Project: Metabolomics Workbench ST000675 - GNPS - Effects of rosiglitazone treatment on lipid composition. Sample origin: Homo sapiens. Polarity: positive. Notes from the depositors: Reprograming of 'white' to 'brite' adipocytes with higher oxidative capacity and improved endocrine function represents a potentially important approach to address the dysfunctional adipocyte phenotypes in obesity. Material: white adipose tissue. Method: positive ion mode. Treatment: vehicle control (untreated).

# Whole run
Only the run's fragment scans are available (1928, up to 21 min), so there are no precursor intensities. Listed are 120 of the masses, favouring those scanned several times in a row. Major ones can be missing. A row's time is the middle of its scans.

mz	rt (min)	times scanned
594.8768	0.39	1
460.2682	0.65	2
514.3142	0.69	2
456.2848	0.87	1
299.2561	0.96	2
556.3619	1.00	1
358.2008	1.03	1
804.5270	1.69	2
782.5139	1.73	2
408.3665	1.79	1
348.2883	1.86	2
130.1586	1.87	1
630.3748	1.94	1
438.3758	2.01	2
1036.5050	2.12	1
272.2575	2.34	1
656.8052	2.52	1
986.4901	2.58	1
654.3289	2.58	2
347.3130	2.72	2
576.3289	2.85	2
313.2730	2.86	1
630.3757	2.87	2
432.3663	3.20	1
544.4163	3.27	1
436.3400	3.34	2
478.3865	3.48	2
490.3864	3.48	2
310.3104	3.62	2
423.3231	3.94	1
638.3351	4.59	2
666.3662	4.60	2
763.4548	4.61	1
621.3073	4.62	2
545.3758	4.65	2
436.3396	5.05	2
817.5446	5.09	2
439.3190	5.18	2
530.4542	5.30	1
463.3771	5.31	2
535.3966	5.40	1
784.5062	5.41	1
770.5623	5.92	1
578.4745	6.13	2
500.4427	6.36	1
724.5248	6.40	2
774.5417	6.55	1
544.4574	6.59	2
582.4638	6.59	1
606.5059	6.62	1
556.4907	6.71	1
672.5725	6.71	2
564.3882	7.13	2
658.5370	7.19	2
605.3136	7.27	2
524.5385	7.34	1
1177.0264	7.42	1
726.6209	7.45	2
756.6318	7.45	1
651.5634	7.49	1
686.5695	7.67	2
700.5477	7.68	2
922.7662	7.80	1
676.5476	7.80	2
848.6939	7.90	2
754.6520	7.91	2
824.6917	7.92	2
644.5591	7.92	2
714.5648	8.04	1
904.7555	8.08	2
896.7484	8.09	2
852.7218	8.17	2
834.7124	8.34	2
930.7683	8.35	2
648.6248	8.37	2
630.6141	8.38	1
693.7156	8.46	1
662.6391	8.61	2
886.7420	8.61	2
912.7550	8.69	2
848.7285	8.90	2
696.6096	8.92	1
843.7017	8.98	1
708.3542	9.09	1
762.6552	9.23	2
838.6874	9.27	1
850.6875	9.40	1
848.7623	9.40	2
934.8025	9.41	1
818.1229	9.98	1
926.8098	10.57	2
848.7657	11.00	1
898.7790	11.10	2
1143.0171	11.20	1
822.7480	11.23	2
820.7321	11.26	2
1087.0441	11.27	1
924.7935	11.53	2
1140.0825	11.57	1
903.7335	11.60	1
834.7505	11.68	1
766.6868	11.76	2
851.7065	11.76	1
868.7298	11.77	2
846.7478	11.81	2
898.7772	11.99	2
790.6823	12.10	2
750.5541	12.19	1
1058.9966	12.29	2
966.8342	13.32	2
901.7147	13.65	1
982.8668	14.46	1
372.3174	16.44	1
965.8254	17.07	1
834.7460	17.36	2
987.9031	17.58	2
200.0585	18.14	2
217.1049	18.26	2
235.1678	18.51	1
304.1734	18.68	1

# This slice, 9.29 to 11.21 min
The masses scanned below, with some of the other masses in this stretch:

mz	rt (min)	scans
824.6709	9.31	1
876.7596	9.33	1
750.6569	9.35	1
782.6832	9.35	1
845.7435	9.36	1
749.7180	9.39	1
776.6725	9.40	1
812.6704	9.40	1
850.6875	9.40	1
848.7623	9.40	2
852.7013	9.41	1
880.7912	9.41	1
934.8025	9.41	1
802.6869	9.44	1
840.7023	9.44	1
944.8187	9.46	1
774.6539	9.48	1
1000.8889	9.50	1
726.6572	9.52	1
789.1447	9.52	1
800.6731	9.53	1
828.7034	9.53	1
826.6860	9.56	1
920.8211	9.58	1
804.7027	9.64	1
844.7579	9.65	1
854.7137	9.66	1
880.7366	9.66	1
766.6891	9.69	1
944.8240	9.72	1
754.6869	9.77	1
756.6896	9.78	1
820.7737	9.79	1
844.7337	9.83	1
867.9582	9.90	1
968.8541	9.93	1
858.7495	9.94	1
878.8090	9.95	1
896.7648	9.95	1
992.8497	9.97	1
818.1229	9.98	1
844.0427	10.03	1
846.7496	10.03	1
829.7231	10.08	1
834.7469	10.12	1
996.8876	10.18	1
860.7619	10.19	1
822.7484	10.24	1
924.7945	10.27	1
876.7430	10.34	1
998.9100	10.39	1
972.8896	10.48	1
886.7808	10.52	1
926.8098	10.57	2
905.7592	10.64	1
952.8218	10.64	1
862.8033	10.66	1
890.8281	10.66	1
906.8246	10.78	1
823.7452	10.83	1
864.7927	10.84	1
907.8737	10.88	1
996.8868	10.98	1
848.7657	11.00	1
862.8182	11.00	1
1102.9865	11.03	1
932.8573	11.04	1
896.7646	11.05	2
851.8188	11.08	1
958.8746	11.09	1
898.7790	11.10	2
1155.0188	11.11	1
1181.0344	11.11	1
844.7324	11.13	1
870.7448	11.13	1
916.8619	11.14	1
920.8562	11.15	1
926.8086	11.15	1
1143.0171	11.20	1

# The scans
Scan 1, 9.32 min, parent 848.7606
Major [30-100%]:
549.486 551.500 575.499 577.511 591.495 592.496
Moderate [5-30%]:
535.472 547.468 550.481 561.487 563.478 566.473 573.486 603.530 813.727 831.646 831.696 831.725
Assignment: The ion is best explained as C53H102NO6+.
Peak formulas, by exact mass:
m/z 592.496 C36H66NO5+
m/z 591.495 C37H67O5+
m/z 561.487 C36H65O4+
m/z 550.481 C34H64NO4+
m/z 549.486 C35H65O4+
m/z 535.472 C34H63O4+

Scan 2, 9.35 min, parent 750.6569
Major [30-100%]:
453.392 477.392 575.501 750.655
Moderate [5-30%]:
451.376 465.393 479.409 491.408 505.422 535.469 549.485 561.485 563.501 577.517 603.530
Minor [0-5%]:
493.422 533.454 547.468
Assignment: Lipid: TG 43:2 (C46H84O6, [M+NH4]+).
Peak formulas, by exact mass:
m/z 750.655 C46H88NO6+ (precursor)
m/z 577.517 C37H69O4+
m/z 575.501 C37H67O4+
m/z 563.501 C36H67O4+
m/z 561.485 C36H65O4+
m/z 549.485 C35H65O4+
m/z 535.469 C34H63O4+
m/z 533.454 C34H61O4+
m/z 491.408 C31H55O4+
m/z 479.409 C30H55O4+
m/z 477.392 C30H53O4+
m/z 465.393 C29H53O4+
m/z 453.392 C28H53O4+
m/z 451.376 C28H51O4+

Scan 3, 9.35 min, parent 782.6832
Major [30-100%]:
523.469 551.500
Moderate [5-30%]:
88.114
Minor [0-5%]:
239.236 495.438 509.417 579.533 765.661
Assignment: Best ion formula, uncertain: C47H92NO7+.
Peak formulas, by exact mass:
m/z 765.661 C47H89O7+ loss of NH3
m/z 523.469 C33H63O4+

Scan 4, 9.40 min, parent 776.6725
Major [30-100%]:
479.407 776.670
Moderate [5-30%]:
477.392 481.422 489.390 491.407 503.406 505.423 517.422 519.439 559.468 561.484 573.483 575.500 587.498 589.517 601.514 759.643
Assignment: triacylglycerol; TG 45:3; C48H86O6; [M+NH4]+.
Peak formulas, by exact mass:
m/z 776.670 C48H90NO6+ (precursor)
m/z 589.517 C38H69O4+
m/z 519.439 C33H59O4+
m/z 505.423 C32H57O4+
m/z 491.407 C31H55O4+
m/z 481.422 C30H57O4+
m/z 479.407 C30H55O4+
m/z 477.392 C30H53O4+

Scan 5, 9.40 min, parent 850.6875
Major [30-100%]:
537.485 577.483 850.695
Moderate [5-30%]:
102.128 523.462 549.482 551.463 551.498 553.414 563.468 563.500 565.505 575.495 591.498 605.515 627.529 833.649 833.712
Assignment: Best ion formula, uncertain: C54H92NO6+.
Peak formulas, by exact mass:
m/z 850.695 C54H92NO6+ (precursor)
m/z 605.515 C38H69O5+
m/z 591.498 C37H67O5+
m/z 577.483 C36H65O5+
m/z 563.468 C35H63O5+
m/z 537.485 C34H65O4+

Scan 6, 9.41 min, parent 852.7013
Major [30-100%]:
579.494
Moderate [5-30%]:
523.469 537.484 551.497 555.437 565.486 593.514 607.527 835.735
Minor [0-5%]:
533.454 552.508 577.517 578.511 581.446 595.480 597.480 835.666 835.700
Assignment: Best ion formula, uncertain: C54H94NO6+.

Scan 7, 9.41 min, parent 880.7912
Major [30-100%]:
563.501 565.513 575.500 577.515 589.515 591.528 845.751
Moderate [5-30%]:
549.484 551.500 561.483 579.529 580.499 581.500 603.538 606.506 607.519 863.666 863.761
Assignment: Best ion formula, uncertain: C54H106NO7+.

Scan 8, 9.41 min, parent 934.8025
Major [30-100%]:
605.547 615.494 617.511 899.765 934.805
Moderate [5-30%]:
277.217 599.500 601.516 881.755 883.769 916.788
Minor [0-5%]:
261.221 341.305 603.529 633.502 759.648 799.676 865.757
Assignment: The ion is C57H108NO8+. Confidence 0.95.
Peak formulas, by exact mass:
m/z 934.805 C57H108NO8+ (precursor)
m/z 899.765 C57H103O7+ loss of H2O + NH3
m/z 883.769 C56H101NO6+•
m/z 881.755 C57H101O6+ loss of 2 H2O + NH3
m/z 759.648 C48H87O6+
m/z 617.511 C39H69O5+
m/z 605.547 C39H73O4+
m/z 601.516 C39H69O4+
m/z 277.217 C18H29O2+
m/z 261.221 C18H29O+

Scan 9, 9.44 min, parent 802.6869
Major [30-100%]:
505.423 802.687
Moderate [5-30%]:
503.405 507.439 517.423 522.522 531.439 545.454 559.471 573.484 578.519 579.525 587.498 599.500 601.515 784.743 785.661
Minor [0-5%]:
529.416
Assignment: The ion is C50H92NO6+. Confidence 0.99.
Peak formulas, by exact mass:
m/z 802.687 C50H92NO6+ (precursor)
m/z 785.661 C50H89O6+ loss of NH3
m/z 573.484 C37H65O4+
m/z 559.471 C36H63O4+
m/z 545.454 C35H61O4+
m/z 531.439 C34H59O4+
m/z 529.416 C33H55NO4+•
m/z 522.522 C34H68NO2+
m/z 517.423 C33H57O4+
m/z 507.439 C32H59O4+
m/z 505.423 C32H57O4+

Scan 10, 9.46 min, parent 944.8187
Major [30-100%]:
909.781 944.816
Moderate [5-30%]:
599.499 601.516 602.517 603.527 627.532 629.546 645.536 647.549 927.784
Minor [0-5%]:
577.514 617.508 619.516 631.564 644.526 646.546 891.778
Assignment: No formula scored well. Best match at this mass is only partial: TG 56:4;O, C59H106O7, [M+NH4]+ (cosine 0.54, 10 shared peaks).

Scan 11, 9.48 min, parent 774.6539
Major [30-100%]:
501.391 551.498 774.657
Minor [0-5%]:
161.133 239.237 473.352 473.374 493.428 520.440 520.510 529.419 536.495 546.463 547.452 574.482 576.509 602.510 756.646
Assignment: Best ion formula, uncertain: C46H89NNaO6+. Another ion of the same compound would help confirm this. Confidence 0.87.
Peak formulas, by exact mass:
m/z 774.657 C46H89NNaO6+ (precursor)
m/z 551.498 C33H68NaO4+
m/z 501.391 C30H54NaO4+
m/z 161.133 C12H17+

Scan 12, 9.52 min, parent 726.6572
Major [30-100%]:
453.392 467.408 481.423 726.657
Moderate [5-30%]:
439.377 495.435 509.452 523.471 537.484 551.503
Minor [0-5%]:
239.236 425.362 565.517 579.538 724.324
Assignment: triacylglycerol; TG 41:0; C44H84O6; [M+NH4]+. Sum composition; the individual chains are not resolved.
Peak formulas, by exact mass:
m/z 726.657 C44H88NO6+ (precursor)
m/z 565.517 C36H69O4+
m/z 551.503 C35H67O4+
m/z 523.471 C33H63O4+
m/z 481.423 C30H57O4+
m/z 467.408 C29H55O4+
m/z 453.392 C28H53O4+
m/z 439.377 C27H51O4+
m/z 425.362 C26H49O4+

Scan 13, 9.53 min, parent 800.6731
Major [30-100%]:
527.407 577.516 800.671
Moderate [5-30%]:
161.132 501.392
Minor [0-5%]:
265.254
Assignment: Best ion formula, uncertain: C50H90NO6+.
Peak formulas, by exact mass:
m/z 800.671 C50H90NO6+ (precursor)
m/z 577.516 C37H69O4+
m/z 527.407 C34H55O4+
m/z 501.392 C32H53O4+
m/z 161.132 C12H17+

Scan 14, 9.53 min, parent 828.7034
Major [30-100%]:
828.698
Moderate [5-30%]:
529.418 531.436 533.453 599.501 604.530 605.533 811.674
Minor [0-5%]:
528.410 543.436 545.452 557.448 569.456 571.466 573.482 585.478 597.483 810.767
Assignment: Level 4: C52H94NO6+.
Peak formulas, by exact mass:
m/z 604.530 C38H70NO4+
m/z 599.501 C39H67O4+
m/z 585.478 C37H63NO4+•
m/z 569.456 C37H61O4+
m/z 557.448 C35H59NO4+•
m/z 533.453 C34H61O4+

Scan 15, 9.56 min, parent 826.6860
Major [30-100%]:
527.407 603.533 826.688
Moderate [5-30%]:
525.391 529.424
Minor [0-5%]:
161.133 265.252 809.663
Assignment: Best ion formula, uncertain: C50H93NNaO6+. Another ion of the same compound would help confirm this. Confidence 0.89.
Peak formulas, by exact mass:
m/z 826.688 C50H93NNaO6+ (precursor)
m/z 527.407 C32H56NaO4+
m/z 525.391 C32H54NaO4+
m/z 161.133 C12H17+

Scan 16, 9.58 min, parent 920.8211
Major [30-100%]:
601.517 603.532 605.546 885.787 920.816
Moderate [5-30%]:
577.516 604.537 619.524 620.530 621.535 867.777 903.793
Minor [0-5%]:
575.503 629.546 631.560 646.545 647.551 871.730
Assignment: Losses from the precursor: H2O + NH3 to 885.787. No formula scored well. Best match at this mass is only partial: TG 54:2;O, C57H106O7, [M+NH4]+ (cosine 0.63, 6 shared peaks).

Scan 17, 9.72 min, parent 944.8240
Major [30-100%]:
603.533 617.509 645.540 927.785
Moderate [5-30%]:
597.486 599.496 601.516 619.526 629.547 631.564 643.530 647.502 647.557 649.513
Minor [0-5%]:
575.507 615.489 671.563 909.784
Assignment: The ion is C59H110NO7+.

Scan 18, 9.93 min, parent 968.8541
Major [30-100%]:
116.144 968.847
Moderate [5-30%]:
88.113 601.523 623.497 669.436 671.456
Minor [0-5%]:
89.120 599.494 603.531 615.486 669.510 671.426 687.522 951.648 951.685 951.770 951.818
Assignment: Small ions: 116.144 C7H18N+, 88.113 C5H14N+. No formula scored well. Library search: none.

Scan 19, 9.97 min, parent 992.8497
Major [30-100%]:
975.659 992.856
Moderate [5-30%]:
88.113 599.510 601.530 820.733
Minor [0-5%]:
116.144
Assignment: Small ions: 116.144 C7H18N+, 88.113 C5H14N+. No formula scored well. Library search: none.

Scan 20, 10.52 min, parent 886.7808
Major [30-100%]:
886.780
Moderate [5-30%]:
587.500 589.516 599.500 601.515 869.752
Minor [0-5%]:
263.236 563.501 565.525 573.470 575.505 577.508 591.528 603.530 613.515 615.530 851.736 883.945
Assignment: The ion is C56H104NO6+. Confidence 1.00.
Peak formulas, by exact mass:
m/z 886.780 C56H104NO6+ (precursor)
m/z 599.500 C39H67O4+
m/z 589.516 C38H69O4+
m/z 587.500 C38H67O4+

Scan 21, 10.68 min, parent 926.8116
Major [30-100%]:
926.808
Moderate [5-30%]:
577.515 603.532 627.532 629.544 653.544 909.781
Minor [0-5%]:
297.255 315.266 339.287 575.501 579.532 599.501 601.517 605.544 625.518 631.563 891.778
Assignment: The ion is best explained as C59H108NO6+.
Peak formulas, by exact mass:
m/z 926.808 C59H108NO6+ (precursor)
m/z 891.778 C59H103O5+ loss of H2O + NH3
m/z 631.563 C41H75O4+
m/z 627.532 C41H71O4+
m/z 625.518 C41H69O4+
m/z 603.532 C39H71O4+
m/z 601.517 C39H69O4+
m/z 599.501 C39H67O4+
m/z 579.532 C37H71O4+
m/z 575.501 C37H67O4+

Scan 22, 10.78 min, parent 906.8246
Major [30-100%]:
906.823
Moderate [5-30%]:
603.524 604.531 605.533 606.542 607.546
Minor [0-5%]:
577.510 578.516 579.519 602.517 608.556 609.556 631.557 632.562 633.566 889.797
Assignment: No formula scored well. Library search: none. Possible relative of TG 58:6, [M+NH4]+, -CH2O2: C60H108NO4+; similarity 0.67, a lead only.

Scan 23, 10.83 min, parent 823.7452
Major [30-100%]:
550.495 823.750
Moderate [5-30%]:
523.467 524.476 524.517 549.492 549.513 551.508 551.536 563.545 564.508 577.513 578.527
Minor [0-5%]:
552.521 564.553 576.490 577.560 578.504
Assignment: Best ion formula, uncertain: C50H99N2O6+. Confidence 0.65.
Peak formulas, by exact mass:
m/z 823.750 C50H99N2O6+ (precursor)
m/z 577.513 C32H69N2O6+

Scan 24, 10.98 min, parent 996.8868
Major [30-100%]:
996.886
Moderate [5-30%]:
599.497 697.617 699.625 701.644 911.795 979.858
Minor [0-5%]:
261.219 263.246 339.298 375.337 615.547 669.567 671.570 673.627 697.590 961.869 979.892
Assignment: No formula scored well. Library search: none. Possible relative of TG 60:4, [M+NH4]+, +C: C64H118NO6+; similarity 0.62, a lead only.

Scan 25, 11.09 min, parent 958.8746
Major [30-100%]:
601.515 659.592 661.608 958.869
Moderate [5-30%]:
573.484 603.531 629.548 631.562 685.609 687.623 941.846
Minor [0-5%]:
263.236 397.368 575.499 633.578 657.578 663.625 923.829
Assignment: Formula only (level 4): ion C61H116NO6+; adduct uncertain.
Peak formulas, by exact mass:
m/z 958.869 C61H116NO6+ (precursor)
m/z 663.625 C43H83O4+
m/z 657.578 C43H77O4+
m/z 631.562 C41H75O4+
m/z 629.548 C41H73O4+

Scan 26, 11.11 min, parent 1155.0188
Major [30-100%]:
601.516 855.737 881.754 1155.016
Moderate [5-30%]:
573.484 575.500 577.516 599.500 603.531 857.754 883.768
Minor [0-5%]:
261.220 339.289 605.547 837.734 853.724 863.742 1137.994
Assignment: No formula scored well. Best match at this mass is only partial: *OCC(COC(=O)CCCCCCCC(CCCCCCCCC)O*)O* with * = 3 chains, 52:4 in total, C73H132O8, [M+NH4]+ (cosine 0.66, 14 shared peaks).

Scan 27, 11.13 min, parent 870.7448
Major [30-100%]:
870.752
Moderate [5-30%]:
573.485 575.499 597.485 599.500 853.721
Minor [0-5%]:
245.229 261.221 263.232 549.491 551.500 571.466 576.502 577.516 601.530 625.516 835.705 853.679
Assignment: The ion is C55H100NO6+.

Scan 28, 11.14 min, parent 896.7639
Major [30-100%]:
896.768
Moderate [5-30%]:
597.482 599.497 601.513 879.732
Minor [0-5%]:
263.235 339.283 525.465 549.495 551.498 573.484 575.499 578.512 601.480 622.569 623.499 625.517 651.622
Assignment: The ion is C57H102NO6+. This scan alone may not settle the call.

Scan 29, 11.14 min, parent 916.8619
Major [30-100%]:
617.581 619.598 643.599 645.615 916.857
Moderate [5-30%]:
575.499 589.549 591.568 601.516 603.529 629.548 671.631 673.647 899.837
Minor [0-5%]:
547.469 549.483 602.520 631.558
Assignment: No formula scored well. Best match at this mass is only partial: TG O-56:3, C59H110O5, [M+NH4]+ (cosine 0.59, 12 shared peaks).

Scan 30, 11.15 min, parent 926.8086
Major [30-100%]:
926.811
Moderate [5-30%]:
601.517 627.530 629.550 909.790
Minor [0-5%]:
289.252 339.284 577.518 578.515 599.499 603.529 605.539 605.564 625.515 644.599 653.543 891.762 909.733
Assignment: The ion is C59H108NO6+. Confidence 0.99.
Peak formulas, by exact mass:
m/z 926.811 C59H108NO6+ (precursor)
m/z 909.790 C59H105O6+ loss of NH3
m/z 653.543 C42H71NO4+•
m/z 644.599 C42H78NO3+
m/z 629.550 C41H73O4+
m/z 605.564 C43H73O+
m/z 605.539 C38H71NO4+•
m/z 601.517 C39H69O4+
m/z 578.515 C36H68NO4+
m/z 577.518 C37H69O4+
m/z 289.252 C20H33O+

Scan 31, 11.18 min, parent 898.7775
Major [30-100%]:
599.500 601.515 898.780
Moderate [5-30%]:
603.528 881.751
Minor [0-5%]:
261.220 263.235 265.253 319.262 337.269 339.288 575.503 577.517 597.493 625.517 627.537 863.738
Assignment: The ion is C57H104NO6+.

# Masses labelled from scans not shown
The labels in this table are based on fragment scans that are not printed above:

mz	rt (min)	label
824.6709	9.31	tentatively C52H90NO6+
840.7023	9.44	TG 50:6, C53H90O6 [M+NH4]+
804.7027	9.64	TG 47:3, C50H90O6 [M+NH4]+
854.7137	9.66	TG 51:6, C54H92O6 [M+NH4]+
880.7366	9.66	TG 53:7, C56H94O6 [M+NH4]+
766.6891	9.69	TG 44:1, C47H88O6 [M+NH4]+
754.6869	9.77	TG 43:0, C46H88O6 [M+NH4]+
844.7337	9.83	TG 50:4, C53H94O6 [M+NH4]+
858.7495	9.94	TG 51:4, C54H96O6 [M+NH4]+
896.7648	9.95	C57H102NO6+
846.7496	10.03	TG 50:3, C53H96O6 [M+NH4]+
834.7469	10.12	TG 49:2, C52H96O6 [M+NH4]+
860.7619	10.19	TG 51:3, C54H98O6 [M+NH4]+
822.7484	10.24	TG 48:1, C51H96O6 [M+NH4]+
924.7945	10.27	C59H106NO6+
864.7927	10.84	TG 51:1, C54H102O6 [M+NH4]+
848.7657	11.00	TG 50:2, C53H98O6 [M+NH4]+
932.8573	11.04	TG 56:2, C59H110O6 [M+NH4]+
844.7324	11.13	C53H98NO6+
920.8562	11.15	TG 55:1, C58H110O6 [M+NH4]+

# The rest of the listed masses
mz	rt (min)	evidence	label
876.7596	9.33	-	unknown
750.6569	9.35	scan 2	TG 43:2, C46H84O6 [M+NH4]+
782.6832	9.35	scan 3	tentatively C47H92NO7+
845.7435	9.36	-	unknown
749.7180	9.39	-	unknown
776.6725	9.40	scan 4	TG 45:3, C48H86O6 [M+NH4]+
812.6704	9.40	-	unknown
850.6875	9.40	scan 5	tentatively C54H92NO6+
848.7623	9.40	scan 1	C53H102NO6+
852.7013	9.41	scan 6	tentatively C54H94NO6+
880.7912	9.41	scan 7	tentatively C54H106NO7+
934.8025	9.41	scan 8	C57H108NO8+
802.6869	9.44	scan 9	C50H92NO6+
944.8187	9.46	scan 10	unknown
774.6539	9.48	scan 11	tentatively C46H89NNaO6+
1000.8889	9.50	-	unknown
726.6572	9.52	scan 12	TG 41:0, C44H84O6 [M+NH4]+
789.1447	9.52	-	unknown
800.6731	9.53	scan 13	tentatively C50H90NO6+
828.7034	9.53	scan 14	C52H94NO6+
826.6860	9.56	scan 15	tentatively C50H93NNaO6+
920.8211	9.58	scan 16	unknown
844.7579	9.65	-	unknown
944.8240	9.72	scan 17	probably C59H110NO7+
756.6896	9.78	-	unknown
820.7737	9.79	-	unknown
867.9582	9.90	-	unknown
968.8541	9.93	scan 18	unknown
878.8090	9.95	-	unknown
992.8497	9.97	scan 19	unknown
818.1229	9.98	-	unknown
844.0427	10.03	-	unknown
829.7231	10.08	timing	probably [M+H]+ of the molecule that gives 846.7496 (TG 50:3)
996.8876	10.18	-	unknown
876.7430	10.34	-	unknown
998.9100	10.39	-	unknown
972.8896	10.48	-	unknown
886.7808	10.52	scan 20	C56H104NO6+
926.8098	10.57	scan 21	C59H108NO6+
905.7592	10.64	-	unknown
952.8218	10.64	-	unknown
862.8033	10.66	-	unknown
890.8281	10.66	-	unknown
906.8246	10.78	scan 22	unknown
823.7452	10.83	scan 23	tentatively C50H99N2O6+
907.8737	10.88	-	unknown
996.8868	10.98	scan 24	unknown
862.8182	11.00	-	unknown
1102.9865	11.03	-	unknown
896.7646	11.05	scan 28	probably C57H102NO6+
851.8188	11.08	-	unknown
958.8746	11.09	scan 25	C61H116NO6+
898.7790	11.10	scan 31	probably C57H104NO6+
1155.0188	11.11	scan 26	unknown
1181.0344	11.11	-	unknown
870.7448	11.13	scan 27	probably C55H100NO6+
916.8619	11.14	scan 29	unknown
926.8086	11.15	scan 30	C59H108NO6+
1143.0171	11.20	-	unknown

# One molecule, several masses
- At 10.03 min, 2 masses probably come from one molecule, TG 50:3 (C53H96O6): 846.7496 [M+NH4]+ and 829.7231 [M+H]+.